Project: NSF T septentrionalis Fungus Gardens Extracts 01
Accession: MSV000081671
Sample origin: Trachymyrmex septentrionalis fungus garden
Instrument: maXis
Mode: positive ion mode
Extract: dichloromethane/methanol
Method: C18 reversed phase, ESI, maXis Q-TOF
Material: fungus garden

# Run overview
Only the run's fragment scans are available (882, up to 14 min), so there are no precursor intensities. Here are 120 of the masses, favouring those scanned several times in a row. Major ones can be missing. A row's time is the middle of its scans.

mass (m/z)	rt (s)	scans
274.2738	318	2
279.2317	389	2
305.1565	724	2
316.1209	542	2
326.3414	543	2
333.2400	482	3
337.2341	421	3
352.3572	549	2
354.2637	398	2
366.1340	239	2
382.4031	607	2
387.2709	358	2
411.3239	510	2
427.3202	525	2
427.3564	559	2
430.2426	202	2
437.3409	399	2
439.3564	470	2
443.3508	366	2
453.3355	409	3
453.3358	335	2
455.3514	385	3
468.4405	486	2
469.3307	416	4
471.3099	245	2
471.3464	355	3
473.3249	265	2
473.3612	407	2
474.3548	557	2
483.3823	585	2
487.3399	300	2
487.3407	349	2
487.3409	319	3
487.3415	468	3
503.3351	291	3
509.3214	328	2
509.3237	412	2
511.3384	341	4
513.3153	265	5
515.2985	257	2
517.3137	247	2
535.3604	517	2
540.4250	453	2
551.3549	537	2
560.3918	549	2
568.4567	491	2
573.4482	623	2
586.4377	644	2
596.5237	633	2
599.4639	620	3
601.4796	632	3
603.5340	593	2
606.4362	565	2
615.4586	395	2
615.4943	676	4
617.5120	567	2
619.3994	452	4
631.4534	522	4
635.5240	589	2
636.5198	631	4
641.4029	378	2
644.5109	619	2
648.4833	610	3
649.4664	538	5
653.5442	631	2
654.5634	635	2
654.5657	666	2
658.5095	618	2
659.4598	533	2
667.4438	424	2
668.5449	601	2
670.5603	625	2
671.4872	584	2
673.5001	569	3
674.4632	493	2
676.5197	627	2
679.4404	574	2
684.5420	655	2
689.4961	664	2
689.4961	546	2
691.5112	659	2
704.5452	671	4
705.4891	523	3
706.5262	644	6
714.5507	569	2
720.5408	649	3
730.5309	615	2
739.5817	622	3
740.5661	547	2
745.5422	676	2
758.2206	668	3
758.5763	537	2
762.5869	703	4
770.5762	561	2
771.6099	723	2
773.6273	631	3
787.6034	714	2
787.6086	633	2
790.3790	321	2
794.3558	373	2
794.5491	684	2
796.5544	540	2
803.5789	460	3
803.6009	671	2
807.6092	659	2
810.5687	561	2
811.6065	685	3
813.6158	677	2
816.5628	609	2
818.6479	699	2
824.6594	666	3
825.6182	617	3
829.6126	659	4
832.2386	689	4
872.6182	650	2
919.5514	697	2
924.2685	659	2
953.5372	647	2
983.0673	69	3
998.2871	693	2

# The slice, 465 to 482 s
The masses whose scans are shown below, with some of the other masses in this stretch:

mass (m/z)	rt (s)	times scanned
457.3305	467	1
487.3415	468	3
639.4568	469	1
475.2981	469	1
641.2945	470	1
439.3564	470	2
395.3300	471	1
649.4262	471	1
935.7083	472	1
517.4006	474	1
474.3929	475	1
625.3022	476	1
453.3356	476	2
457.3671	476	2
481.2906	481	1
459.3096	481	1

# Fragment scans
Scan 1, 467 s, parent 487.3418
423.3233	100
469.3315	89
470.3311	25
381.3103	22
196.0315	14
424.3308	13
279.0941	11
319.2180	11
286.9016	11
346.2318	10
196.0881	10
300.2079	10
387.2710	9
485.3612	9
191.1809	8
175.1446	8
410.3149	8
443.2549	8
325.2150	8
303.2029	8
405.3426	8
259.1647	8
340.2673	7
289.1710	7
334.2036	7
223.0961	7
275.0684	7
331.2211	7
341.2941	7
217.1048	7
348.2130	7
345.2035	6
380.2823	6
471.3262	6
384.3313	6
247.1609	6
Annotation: C30H47O5+; most likely C30H46O5 as [M+H]+. No structure assigned.

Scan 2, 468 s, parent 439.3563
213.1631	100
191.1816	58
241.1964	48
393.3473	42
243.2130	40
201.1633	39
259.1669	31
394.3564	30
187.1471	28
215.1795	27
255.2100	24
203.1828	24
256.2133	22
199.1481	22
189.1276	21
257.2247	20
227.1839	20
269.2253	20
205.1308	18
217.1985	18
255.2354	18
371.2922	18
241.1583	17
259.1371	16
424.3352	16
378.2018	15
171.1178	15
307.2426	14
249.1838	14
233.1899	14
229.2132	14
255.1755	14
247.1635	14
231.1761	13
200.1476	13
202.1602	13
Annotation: The ion is C30H47O2+.

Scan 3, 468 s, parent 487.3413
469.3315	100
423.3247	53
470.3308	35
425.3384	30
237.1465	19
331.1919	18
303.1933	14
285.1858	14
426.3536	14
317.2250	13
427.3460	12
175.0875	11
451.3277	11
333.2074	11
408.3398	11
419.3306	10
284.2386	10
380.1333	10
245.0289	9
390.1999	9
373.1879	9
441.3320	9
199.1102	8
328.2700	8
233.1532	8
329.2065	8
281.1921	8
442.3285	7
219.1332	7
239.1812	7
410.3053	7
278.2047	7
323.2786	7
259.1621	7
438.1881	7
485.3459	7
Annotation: The ion is C30H47O5+.

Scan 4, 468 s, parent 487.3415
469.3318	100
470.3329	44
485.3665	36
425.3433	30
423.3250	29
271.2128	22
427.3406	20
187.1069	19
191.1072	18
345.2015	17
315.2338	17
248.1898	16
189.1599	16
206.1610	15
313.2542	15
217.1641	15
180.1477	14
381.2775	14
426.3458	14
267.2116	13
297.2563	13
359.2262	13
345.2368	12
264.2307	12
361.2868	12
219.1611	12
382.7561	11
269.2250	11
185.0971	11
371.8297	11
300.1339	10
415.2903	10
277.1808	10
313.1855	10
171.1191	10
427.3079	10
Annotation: C30H47O5+; most likely C30H46O5 as [M+H]+. No structure assigned.

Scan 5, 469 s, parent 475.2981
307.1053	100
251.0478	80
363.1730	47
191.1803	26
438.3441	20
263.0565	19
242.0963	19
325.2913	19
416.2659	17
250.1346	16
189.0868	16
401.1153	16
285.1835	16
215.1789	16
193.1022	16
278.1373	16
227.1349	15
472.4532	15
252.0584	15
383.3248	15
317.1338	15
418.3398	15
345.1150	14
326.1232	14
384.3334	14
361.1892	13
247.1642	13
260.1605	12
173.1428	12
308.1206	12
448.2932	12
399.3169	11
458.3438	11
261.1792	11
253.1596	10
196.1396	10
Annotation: Best ion formula, uncertain: C28H44O4P+. This scan alone may not settle the call. Some main peaks are unassigned, so the spectrum may be mixed.

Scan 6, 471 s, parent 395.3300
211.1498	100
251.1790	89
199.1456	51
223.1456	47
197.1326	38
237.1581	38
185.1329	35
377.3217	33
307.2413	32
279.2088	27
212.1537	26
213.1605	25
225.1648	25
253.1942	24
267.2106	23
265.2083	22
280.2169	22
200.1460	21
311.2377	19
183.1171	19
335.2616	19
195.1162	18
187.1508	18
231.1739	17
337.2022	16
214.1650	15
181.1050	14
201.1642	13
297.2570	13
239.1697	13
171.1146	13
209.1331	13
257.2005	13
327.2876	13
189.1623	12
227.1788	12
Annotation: Best ion formula, uncertain: C28H43O+. This scan alone may not settle the call.

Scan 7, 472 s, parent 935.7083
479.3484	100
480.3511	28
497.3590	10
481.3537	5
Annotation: Best ion formula, uncertain: C60H96NaO6+.

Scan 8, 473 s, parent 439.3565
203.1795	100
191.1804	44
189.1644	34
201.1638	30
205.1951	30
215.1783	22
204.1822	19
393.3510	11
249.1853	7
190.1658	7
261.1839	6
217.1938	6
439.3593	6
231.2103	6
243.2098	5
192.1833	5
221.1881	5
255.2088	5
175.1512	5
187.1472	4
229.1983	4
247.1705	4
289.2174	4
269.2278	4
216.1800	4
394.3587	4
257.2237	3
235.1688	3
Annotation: The ion is C30H47O2+. Likely class: Prenol lipids.

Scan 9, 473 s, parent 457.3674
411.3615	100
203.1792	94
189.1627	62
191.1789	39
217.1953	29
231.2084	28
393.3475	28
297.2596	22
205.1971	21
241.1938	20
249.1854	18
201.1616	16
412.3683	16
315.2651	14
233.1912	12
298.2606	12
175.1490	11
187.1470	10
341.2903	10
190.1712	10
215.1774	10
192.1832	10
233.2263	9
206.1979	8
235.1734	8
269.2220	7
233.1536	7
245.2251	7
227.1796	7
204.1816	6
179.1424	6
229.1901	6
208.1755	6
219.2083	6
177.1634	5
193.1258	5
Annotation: C30H49O3+; most likely C30H48O3 as [M+H]+. No structure assigned.

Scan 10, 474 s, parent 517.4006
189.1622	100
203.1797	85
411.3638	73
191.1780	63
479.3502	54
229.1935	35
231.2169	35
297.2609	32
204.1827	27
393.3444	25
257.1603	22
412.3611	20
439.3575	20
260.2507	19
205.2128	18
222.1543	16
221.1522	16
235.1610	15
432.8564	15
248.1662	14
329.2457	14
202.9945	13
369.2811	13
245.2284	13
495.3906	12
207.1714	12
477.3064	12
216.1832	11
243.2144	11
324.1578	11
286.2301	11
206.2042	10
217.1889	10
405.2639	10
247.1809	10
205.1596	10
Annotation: Best ion formula, uncertain: C31H53N2O4+.

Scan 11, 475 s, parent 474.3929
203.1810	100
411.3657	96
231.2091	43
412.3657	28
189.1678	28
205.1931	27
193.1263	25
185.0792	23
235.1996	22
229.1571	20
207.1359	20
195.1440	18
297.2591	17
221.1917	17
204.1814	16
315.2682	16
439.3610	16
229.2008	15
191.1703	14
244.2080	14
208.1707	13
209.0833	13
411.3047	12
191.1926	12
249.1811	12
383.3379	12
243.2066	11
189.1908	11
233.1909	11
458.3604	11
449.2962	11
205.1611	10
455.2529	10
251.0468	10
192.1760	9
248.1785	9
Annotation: Comes out with scan 9, and together they fit one molecule, C30H48O3, as [M+H]+ there and [M+NH4]+ here. The ion is then C30H52NO3+.

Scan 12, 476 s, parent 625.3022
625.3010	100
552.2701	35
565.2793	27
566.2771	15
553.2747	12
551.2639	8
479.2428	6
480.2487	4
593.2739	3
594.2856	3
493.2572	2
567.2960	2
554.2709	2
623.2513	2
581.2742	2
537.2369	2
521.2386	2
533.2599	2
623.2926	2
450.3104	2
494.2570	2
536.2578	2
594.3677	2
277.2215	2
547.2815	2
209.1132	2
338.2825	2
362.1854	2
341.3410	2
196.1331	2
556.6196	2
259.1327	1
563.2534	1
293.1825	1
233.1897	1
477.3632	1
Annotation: C36H41N4O6+; most likely C36H40N4O6 as [M+H]+. No structure assigned.
Candidates for C36H40N4O6 [M+H]+, with the chance of each: COC(=O)CCC1=C(C)c2cc3[nH]c(cc3C)cc3[nH]c(cc4nc(cc1n2)C(CCC(=O)OC)=C4C)c(CCC(=O)OC)c3C, p=0.08; COC(=O)CCc1c2[nH]c(c1C)C=c1[nH]c(c(C)c1C(C)=O)=Cc1[nH]c(c(C)c1C(C)=O)C=c1[nH]c(c(CCC(=O)OC)c1C)=C2, p=0.06; CCC1=C(C)C2=CC3=C(C=CO)C(C)(O)C(=CC4=NC(=CC5=NC(=CC1=N2)C(C)=C5CCC(=O)OC)C(CCC(=O)OC)=C4C)N3, p=0.06; other, p=0.80

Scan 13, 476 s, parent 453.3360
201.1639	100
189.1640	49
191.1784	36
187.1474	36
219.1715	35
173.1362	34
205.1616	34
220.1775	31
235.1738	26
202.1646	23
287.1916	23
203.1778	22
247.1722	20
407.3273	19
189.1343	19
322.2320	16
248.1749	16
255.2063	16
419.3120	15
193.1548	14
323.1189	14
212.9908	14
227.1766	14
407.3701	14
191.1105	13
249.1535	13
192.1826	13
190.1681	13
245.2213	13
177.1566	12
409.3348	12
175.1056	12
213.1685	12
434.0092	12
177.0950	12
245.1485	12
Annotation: The ion is C30H45O3+. Some main peaks are unassigned, so the spectrum may be mixed.

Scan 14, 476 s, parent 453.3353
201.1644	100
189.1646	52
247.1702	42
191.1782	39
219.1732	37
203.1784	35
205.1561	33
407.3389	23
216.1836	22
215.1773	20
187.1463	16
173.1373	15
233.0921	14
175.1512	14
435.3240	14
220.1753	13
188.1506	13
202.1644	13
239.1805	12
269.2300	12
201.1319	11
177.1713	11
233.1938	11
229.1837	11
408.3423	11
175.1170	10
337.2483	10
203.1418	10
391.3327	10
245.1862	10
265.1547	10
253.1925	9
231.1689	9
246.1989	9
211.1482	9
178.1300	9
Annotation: The ion is C30H45O3+.

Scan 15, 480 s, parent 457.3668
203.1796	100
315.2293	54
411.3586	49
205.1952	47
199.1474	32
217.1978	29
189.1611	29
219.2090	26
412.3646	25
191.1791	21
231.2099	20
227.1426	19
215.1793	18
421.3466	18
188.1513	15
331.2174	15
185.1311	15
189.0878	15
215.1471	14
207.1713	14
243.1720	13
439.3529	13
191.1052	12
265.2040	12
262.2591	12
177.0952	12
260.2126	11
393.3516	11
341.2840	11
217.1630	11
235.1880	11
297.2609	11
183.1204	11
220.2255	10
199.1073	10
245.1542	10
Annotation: C30H49O3+; most likely C30H48O3 as [M+H]+. No structure assigned.

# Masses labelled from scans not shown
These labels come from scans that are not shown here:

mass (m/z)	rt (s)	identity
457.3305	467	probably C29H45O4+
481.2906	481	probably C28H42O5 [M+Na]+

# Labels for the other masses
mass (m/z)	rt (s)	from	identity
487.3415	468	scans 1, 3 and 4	probably C30H46O5 [M+H]+
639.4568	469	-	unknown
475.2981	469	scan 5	tentatively C28H44O4P+ (the spectrum may be mixed)
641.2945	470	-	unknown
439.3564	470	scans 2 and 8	probably C30H47O2+
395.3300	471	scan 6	tentatively C28H43O+
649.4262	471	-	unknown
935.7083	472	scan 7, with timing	probably [2M+Na]+ of the molecule that gives 457.3671 (C30H48O3)
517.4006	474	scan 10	tentatively C31H53N2O4+
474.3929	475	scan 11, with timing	probably [M+NH4]+ of the molecule that gives 457.3671 (C30H48O3)
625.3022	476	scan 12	probably C36H40N4O6 [M+H]+
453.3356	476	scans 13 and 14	probably C30H45O3+ (the spectrum may be mixed)
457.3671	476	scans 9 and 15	probably C30H48O3 [M+H]+
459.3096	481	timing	probably [M+H]+ of the molecule that gives 481.2906 (C28H42O5)

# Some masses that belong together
- At 476 s, 3 masses probably come from one molecule, C30H48O3: 457.3671 [M+H]+, 474.3929 [M+NH4]+ and 935.7083 [2M+Na]+.
- At 481 s, 2 masses probably come from one molecule, C28H42O5: 481.2906 [M+Na]+ and 459.3096 [M+H]+.